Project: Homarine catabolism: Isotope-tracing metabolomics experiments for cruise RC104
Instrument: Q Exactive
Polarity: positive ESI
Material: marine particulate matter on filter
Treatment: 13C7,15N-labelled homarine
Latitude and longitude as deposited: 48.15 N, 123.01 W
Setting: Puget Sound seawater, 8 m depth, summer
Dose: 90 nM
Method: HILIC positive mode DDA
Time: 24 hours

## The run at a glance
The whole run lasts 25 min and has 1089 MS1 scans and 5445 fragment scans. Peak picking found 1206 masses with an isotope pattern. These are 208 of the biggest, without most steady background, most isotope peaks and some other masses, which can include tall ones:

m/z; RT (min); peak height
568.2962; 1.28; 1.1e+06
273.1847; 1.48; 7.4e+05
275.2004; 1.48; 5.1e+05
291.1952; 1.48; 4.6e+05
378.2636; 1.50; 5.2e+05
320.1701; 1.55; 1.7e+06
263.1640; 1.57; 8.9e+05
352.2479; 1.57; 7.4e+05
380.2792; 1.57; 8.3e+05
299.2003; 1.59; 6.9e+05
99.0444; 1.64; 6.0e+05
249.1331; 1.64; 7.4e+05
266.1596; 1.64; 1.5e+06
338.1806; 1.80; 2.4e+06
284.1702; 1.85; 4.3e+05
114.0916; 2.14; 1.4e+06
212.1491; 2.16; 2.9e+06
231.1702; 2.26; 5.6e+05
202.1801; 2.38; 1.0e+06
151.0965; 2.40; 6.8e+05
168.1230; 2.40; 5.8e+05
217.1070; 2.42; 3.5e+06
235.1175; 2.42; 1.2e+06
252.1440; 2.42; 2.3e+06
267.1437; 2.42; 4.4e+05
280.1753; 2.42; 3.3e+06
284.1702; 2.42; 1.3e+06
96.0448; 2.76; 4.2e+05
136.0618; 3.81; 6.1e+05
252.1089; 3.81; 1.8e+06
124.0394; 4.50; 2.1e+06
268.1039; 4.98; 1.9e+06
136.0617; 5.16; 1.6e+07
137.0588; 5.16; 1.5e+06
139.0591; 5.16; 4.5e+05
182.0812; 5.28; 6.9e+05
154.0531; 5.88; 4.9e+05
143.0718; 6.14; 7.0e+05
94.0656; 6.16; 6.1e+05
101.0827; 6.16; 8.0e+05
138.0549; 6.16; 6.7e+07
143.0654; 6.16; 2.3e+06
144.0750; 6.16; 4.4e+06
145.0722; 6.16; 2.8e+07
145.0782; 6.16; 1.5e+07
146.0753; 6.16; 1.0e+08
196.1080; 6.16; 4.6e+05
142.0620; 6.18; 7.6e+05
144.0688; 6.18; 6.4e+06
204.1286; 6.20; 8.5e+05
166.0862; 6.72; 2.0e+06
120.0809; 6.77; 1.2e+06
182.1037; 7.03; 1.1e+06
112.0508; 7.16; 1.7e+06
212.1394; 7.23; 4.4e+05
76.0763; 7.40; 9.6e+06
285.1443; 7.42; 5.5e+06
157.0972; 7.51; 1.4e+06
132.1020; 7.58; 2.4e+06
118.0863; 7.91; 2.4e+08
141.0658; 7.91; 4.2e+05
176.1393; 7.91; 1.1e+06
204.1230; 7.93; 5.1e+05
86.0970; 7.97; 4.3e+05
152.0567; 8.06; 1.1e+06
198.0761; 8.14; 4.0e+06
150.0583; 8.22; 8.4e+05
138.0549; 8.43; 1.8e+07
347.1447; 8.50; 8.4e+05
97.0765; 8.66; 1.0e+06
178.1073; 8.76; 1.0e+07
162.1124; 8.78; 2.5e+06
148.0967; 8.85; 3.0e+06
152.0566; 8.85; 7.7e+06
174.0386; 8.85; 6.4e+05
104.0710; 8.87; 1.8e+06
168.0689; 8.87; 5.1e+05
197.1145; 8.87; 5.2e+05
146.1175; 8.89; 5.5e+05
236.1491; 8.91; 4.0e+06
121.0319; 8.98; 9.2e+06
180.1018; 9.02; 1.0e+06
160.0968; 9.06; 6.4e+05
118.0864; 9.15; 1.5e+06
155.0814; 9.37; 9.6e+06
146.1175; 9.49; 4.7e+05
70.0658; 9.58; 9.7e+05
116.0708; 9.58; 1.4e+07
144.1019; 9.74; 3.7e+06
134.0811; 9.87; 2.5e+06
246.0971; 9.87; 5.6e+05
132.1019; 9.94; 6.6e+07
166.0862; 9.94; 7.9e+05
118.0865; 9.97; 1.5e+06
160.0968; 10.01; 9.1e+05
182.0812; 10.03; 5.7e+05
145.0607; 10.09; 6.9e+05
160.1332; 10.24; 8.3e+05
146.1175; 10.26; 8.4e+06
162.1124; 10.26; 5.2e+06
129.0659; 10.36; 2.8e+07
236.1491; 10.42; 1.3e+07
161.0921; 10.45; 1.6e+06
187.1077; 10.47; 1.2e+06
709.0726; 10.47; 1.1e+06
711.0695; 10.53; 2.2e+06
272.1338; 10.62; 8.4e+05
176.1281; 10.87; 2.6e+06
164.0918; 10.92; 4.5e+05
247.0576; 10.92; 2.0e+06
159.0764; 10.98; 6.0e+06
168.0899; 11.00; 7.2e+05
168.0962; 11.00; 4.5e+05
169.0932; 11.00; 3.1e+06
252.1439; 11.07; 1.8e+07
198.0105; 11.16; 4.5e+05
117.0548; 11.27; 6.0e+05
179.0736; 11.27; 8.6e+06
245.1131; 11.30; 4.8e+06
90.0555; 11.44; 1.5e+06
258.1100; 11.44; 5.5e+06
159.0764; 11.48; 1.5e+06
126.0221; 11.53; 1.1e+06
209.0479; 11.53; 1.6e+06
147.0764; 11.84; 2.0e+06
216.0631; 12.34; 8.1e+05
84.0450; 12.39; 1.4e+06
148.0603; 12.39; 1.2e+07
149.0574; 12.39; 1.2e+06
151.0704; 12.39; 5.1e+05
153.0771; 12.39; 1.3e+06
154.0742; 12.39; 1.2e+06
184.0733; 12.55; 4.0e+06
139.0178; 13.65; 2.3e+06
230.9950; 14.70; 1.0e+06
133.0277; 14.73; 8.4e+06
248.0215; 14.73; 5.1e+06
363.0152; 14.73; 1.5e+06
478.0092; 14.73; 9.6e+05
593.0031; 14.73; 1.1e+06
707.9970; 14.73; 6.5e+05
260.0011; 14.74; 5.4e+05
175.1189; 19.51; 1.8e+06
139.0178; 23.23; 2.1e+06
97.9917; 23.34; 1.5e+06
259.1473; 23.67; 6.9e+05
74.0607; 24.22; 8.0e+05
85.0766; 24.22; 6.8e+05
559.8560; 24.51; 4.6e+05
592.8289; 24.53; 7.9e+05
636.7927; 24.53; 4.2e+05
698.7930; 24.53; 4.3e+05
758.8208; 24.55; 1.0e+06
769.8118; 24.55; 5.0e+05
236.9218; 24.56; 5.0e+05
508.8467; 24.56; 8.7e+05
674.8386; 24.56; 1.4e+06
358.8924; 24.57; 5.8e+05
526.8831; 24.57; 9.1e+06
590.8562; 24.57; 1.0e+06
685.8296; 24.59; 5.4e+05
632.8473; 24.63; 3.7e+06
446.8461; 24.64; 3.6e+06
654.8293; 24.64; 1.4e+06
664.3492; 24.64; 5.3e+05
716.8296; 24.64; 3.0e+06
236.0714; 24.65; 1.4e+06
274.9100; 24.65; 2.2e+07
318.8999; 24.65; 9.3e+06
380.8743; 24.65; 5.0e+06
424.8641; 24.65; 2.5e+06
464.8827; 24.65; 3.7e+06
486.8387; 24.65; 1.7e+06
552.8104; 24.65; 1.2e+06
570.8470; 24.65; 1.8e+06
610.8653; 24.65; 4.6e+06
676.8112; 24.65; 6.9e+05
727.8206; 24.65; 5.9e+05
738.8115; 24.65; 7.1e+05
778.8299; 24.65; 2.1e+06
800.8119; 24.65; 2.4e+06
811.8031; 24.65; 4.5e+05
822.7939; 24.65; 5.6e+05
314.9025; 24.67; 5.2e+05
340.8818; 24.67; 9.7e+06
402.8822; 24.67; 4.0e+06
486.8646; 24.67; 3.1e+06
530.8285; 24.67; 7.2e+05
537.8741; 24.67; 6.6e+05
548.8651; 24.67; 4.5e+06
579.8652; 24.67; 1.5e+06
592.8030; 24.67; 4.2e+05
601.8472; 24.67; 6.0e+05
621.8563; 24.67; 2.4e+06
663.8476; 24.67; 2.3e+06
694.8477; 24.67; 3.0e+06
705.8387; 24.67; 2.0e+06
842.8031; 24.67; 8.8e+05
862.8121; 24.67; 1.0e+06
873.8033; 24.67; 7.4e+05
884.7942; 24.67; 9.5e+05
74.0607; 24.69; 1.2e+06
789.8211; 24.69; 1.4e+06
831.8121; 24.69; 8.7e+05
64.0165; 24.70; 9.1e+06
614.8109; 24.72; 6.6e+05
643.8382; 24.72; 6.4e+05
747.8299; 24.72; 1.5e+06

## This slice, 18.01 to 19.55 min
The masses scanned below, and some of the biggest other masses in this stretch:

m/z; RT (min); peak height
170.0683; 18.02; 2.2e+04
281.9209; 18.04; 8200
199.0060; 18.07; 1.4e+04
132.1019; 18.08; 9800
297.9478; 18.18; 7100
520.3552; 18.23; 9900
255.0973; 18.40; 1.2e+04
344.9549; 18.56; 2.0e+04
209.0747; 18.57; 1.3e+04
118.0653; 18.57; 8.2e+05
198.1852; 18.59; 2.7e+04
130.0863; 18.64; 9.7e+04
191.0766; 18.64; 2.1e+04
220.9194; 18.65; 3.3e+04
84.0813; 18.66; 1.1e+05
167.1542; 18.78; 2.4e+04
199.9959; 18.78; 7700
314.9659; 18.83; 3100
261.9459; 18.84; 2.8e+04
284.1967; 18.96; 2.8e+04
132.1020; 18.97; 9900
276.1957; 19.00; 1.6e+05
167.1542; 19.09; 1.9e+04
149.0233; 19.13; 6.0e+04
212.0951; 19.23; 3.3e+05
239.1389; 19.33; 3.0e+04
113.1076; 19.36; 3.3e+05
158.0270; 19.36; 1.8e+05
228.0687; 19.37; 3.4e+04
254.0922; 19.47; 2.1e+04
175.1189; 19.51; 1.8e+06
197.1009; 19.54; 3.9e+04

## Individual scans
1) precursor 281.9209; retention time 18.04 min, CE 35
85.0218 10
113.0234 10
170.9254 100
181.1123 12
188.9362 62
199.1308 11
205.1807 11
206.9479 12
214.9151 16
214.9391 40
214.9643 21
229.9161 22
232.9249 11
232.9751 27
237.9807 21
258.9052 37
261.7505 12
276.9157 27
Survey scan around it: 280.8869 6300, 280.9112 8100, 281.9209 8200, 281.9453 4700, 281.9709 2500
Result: Likely inorganic or metal-containing ion. (p = 0.80)

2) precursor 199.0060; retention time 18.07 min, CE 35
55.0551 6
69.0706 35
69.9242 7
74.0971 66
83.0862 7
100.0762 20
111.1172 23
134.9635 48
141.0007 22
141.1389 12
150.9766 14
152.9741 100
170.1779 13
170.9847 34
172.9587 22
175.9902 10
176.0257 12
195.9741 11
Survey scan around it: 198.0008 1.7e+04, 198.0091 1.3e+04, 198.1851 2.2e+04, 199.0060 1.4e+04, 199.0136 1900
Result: No annotation. The spectrum may be mixed.

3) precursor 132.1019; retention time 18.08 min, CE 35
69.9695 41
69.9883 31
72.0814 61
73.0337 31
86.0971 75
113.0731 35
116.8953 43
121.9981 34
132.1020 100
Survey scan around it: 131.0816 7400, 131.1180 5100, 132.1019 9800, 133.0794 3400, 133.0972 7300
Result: Ion formula C6H14NO2+; adduct and structure open.

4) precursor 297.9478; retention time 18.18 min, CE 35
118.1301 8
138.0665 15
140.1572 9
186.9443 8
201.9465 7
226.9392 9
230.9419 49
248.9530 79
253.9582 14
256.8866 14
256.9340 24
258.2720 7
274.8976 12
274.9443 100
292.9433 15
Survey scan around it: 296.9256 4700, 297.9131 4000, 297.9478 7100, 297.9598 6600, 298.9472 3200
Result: Likely inorganic or metal-containing ion. (p = 0.80) The spectrum may be mixed.

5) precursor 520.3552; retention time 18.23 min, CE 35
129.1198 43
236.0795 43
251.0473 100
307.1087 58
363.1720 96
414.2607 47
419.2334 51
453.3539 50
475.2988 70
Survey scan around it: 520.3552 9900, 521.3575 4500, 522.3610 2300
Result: [M+NH4]+ of C30H47O4P; a weak lead is bis(2,4-ditert-butylphenyl) ethyl phosphate, CCOP(=O)(Oc1ccc(C(C)(C)C)cc1C(C)(C)C)Oc1ccc(C(C)(C)C)cc1C(C)(C)C or something close to it.

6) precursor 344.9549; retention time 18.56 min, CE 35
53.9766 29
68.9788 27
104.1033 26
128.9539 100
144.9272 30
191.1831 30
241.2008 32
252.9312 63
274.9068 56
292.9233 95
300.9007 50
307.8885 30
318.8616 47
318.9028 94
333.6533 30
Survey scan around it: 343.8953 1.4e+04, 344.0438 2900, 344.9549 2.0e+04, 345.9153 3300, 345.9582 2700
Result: Likely inorganic or metal-containing ion. (p = 0.80)

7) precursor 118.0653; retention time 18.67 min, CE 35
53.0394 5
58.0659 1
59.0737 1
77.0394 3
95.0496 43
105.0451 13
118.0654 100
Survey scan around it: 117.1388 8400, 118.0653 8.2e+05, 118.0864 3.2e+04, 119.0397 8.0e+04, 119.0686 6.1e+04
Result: Tentative composition C8H8N+.

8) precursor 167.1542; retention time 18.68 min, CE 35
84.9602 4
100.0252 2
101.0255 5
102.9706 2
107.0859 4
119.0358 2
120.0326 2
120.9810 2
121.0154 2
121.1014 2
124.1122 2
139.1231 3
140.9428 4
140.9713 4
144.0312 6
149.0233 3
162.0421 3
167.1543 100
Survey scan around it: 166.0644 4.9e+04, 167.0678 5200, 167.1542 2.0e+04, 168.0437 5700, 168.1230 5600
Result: Tentative composition C10H19N2+. This spectrum alone may not be enough to confirm it.

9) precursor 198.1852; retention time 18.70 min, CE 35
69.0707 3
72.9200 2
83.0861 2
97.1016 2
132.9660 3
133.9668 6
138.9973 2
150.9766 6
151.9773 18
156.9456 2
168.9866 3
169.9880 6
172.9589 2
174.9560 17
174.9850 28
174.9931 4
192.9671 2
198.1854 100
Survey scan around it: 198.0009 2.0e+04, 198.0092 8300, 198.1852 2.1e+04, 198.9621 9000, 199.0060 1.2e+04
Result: Likely inorganic or metal-containing ion. (p = 0.80) The spectrum may be mixed.

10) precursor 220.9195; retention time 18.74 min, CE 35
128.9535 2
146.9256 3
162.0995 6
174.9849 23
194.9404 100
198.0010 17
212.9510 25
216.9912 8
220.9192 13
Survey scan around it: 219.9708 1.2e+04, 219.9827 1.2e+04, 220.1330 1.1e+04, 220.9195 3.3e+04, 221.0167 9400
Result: Likely inorganic or metal-containing ion. (p = 0.80)

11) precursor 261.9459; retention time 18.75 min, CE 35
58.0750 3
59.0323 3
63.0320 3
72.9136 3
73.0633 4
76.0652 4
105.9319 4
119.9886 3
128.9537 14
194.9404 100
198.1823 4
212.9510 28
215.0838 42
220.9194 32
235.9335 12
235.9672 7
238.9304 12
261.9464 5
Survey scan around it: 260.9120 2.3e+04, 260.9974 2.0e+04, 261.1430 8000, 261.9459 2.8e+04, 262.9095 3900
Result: Likely inorganic or metal-containing ion. (p = 0.80)

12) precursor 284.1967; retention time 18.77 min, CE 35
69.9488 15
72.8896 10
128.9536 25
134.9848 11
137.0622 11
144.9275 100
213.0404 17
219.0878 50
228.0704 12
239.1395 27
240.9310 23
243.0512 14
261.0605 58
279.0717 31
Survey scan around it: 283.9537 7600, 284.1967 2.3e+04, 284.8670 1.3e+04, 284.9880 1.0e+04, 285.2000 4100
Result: Likely inorganic or metal-containing ion. This scan alone may not settle the call. (p = 0.78)

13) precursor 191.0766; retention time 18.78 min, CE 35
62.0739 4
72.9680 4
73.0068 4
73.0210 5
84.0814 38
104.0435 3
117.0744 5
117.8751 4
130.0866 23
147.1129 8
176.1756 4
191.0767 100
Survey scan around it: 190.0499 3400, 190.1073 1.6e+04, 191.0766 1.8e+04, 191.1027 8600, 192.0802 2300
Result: Not annotated.

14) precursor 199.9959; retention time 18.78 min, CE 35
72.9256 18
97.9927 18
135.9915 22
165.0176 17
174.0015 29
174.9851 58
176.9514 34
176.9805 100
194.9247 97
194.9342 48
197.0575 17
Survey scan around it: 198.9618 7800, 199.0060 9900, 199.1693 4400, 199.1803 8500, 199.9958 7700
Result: Likely inorganic or metal-containing ion. (p = 0.80) The spectrum may be mixed.

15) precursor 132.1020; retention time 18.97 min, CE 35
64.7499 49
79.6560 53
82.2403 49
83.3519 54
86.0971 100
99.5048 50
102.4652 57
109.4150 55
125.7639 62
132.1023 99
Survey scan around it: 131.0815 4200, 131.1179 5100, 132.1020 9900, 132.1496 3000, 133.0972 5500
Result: Ion formula C6H14NO2+; adduct and structure open. Another ion of the same compound would help confirm this. Much of the strong signal is not assigned to this ion.

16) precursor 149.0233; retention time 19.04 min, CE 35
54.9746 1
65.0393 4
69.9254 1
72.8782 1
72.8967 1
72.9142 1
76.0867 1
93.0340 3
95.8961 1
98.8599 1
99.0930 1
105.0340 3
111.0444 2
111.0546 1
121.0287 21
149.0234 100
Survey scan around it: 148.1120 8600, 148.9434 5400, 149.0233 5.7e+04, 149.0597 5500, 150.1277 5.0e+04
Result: Ion formula C8H5O3+; adduct and structure open. (p = 1.00).
Peak assignments:
- m/z 65.0393 C5H5+ (C3O3 lost)
- m/z 93.0340 C6H5O+ (C2O2 lost)
- m/z 105.0340 C7H5O+ (CO2 lost)
- m/z 121.0287 C7H5O2+ (CO lost)
- m/z 149.0234 precursor

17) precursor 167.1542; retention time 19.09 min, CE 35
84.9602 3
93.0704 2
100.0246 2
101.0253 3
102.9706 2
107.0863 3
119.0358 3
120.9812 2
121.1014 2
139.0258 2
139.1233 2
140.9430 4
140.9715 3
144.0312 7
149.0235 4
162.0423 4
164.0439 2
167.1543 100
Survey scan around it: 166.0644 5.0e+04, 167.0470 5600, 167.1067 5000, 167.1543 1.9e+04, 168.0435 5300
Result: Tentative composition C10H19N2+. This spectrum alone may not be enough to confirm it. The spectrum may be mixed.

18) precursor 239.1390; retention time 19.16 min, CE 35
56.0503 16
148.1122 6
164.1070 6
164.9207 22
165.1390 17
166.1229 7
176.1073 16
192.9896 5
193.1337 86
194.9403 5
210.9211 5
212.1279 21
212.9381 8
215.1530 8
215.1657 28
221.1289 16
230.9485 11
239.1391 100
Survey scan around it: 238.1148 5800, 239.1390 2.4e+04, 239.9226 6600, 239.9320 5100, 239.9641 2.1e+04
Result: Ion formula C12H19N2O3+; adduct and structure open. (p = 0.93).
Peak assignments:
- m/z 56.0503 C3H6N+
- m/z 148.1122 C10H14N+ (C2H5NO3 lost)
- m/z 164.1070 C10H14NO+ (C2H5NO2 lost)
- m/z 165.1390 C10H17N2+ (C2H2O3 lost)
- m/z 166.1229 C10H16NO+ (C2H3NO2 lost)
- m/z 176.1073 C11H14NO+ (CH5NO2 lost)
- m/z 193.1337 C11H17N2O+ (CH2O2 lost)
- m/z 212.1279 C11H18NO3+ (HCN lost)
- m/z 221.1289 C12H17N2O2+ (H2O lost)
- m/z 239.1391 precursor

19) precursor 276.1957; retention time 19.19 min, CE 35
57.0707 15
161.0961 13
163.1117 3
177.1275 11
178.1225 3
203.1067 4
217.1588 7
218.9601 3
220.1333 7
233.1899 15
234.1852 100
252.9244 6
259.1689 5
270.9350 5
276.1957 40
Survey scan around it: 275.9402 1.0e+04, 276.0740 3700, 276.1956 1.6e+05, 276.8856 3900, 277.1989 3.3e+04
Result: Ion formula C17H26NO2+; adduct and structure open. (p = 0.93).
Peak assignments:
- m/z 57.0707 C4H9+
- m/z 161.0961 C11H13O+
- m/z 177.1275 C12H17O+ (C5H9NO lost)
- m/z 217.1588 C15H21O+ (C2H5NO lost)
- m/z 220.1333 C13H18NO2+ (C4H8 lost)
- m/z 233.1899 C16H25O+ (HNCO lost)
- m/z 234.1852 C15H24NO+ (C2H2O lost)
- m/z 276.1957 precursor
Ranked candidates for C17H25NO2 [M+H]+:
- CC(C)(C)c1cc(C2CC(=O)N2)cc(C(C)(C)C)c1O (in silico) (0.10)
- 3-(3,5-ditert-butyl-2-hydroxyphenyl)prop-2-enamide, CC(C)(C)c1cc(C=CC(N)=O)c(O)c(C(C)(C)C)c1 (0.03)
- none of these (0.87)

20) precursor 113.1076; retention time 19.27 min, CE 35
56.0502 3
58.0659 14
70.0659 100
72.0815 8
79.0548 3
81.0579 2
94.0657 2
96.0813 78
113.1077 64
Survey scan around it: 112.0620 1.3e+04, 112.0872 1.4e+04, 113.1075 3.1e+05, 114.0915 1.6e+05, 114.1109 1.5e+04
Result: Ion C6H13N2+, likely [M+H]+ of C6H12N2; structure open. (p = 0.96).
Peak assignments:
- m/z 58.0659 C3H8N+ (C3H5N lost)
- m/z 70.0659 C4H8N+ (C2H5N lost)
- m/z 72.0815 C4H10N+ (C2H3N lost)
- m/z 96.0813 C6H10N+ (NH3 lost)
- m/z 113.1077 precursor

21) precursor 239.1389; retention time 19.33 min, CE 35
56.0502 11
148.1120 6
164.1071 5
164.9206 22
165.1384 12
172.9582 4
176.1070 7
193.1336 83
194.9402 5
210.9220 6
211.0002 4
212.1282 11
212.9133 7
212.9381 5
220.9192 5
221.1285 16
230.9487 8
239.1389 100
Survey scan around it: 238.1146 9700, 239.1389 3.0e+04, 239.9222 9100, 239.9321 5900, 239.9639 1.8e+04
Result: Ion formula C12H19N2O3+; adduct and structure open. (p = 0.93).
Peak assignments:
- m/z 56.0502 C3H6N+
- m/z 148.1120 C10H14N+ (C2H5NO3 lost)
- m/z 164.1071 C10H14NO+ (C2H5NO2 lost)
- m/z 165.1384 C10H17N2+ (C2H2O3 lost)
- m/z 176.1070 C11H14NO+ (CH5NO2 lost)
- m/z 193.1336 C11H17N2O+ (CH2O2 lost)
- m/z 212.1282 C11H18NO3+ (HCN lost)
- m/z 221.1285 C12H17N2O2+ (H2O lost)
- m/z 239.1389 precursor

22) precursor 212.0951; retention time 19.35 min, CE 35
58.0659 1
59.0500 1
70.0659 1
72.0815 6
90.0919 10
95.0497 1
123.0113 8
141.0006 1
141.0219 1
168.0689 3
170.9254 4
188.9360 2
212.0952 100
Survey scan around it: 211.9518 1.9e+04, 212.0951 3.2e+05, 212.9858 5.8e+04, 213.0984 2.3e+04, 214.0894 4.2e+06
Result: Ion formula C7H18NO4S+; adduct and structure open. (p = 0.99).
Peak assignments:
- m/z 58.0659 C3H8N+
- m/z 59.0500 C3H7O+
- m/z 70.0659 C4H8N+
- m/z 72.0815 C4H10N+
- m/z 90.0919 C4H12NO+
- m/z 95.0497 C6H7O+
- m/z 123.0113 C3H7O3S+ (C4H11NO lost)
- m/z 141.0219 C3H9O4S+ (C4H9N lost)
- m/z 168.0689 C5H14NO3S+ (C2H4O lost)
- m/z 212.0952 precursor
Ranked candidates for C7H17NO4S [M+H]+:
- C[N+](C)(CCO)CCCS(=O)(=O)[O-] (0.29)
- none of these (0.71)

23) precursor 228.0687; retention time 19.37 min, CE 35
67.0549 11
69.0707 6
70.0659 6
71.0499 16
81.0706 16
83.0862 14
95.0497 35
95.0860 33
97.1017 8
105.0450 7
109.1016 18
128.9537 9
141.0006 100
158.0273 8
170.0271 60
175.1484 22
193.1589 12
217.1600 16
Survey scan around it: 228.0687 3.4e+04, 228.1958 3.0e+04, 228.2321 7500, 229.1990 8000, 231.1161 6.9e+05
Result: Ion C10H14NO3S+, likely [M+H]+ of C10H13NO3S; structure open. (p = 0.89) The spectrum may be mixed.
Peak assignments:
- m/z 67.0549 C5H7+
- m/z 69.0707 C5H9+
- m/z 70.0659 C4H8N+
- m/z 71.0499 C4H7O+
- m/z 81.0706 C6H9+
- m/z 83.0862 C6H11+
- m/z 95.0497 C6H7O+
- m/z 95.0860 C7H11+
- m/z 97.1017 C7H13+
- m/z 109.1016 C8H13+
- m/z 141.0006 C6H5O2S+ (C4H9NO lost)
- m/z 158.0273 C6H8NO2S+ (C4H6O lost)
- m/z 170.0271 C7H8NO2S+ (C3H6O lost)
Ranked candidates for C10H13NO3S [M+H]+:
- N-(3-oxobutyl)benzenesulfonamide, CC(=O)CCNS(=O)(=O)c1ccccc1 (0.16)
- none of these (0.84)

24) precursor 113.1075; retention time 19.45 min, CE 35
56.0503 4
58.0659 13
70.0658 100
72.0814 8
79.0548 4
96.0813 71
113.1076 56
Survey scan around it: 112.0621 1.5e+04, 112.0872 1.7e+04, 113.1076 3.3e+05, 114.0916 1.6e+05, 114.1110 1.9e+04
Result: Ion formula C6H13N2+; adduct and structure open. (p = 1.00).
Peak assignments:
- m/z 58.0659 C3H8N+ (C3H5N lost)
- m/z 70.0658 C4H8N+ (C2H5N lost)
- m/z 72.0814 C4H10N+ (C2H3N lost)
- m/z 96.0813 C6H10N+ (NH3 lost)
- m/z 113.1076 precursor

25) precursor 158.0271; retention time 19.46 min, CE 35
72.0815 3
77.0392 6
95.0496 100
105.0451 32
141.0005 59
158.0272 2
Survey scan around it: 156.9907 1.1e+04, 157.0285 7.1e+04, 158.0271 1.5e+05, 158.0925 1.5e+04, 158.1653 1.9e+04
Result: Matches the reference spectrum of Benzenesulfonamide. Formula C6H7NO2S, ion [M+H]+, structure N=S(=O)(O)c1ccccc1. Stereochemistry is not determined.
Peak assignments:
- m/z 77.0392 C6H5+ phenyl
- m/z 95.0496 C6H7O+ (HNOS lost)
- m/z 141.0005 C6H5O2S+ (NH3 lost)
- m/z 158.0272 precursor

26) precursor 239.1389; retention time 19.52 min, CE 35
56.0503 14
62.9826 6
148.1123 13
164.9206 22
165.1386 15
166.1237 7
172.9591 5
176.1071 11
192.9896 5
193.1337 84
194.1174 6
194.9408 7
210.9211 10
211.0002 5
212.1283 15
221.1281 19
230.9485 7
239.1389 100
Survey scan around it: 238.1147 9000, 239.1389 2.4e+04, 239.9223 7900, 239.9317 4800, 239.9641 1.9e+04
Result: Ion formula C12H19N2O3+; adduct and structure open. (p = 0.93).
Peak assignments:
- m/z 56.0503 C3H6N+
- m/z 148.1123 C10H14N+ (C2H5NO3 lost)
- m/z 165.1386 C10H17N2+ (C2H2O3 lost)
- m/z 166.1237 C10H16NO+ (C2H3NO2 lost)
- m/z 176.1071 C11H14NO+ (CH5NO2 lost)
- m/z 193.1337 C11H17N2O+ (CH2O2 lost)
- m/z 194.1174 C11H16NO2+ (CH3NO lost)
- m/z 212.1283 C11H18NO3+ (HCN lost)
- m/z 239.1389 precursor

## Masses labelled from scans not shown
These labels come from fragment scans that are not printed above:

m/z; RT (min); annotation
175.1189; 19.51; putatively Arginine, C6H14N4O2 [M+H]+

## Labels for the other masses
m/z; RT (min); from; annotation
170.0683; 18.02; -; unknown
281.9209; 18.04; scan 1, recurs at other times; probably an inorganic or metal-containing ion (perhaps background, or a peak's tail)
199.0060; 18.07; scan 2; unknown
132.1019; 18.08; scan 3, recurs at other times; probably C6H14NO2+ (perhaps background, or a peak's tail)
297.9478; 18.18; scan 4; probably an inorganic or metal-containing ion
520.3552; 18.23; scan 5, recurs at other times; tentatively bis(2,4-ditert-butylphenyl) ethyl phosphate or an isomer, C30H47O4P [M+NH4]+, usually a lab contaminant (perhaps background, or a peak's tail)
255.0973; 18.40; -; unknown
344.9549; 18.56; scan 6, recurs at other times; probably an inorganic or metal-containing ion (perhaps background, or a peak's tail)
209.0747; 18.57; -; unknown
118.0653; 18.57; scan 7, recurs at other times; tentatively C8H8N+ (perhaps background, or a peak's tail)
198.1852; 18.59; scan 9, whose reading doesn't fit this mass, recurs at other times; unknown (perhaps background, or a peak's tail)
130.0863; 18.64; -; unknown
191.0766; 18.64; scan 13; unknown
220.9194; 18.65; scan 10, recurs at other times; probably an inorganic or metal-containing ion (perhaps background, or a peak's tail)
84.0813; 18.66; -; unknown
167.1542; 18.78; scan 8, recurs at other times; tentatively C10H19N2+ (perhaps background, or a peak's tail)
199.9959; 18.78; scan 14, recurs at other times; probably an inorganic or metal-containing ion (perhaps background, or a peak's tail)
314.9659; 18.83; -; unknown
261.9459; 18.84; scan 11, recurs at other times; probably an inorganic or metal-containing ion (perhaps background, or a peak's tail)
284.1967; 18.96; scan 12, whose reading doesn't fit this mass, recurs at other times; unknown (perhaps background, or a peak's tail)
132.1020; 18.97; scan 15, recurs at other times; probably C6H14NO2+ (the spectrum may be mixed) (perhaps background, or a peak's tail)
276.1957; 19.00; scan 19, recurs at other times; C17H26NO2+ (perhaps background, or a peak's tail)
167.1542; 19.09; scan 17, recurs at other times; tentatively C10H19N2+ (the spectrum may be mixed) (perhaps background, or a peak's tail)
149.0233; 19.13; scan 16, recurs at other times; C8H5O3+ (perhaps background, or a peak's tail)
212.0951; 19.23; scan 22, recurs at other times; C7H18NO4S+ (perhaps background, or a peak's tail)
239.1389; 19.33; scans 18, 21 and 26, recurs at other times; C12H19N2O3+ (perhaps background, or a peak's tail)
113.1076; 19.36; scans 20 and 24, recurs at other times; probably C6H12N2 [M+H]+ (perhaps background, or a peak's tail)
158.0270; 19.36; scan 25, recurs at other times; putatively Benzenesulfonamide, C6H7NO2S [M+H]+ (perhaps background, or a peak's tail)
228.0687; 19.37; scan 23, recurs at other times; probably C10H13NO3S [M+H]+ (the spectrum may be mixed) (perhaps background, or a peak's tail)
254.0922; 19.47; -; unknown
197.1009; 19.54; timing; probably [M+Na]+ of the molecule that gives 175.1189 (putatively Arginine)

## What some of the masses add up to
- At 19.51 min, 2 masses probably come from one molecule, putatively Arginine (C6H14N4O2): 175.1189 [M+H]+ and 197.1009 [M+Na]+.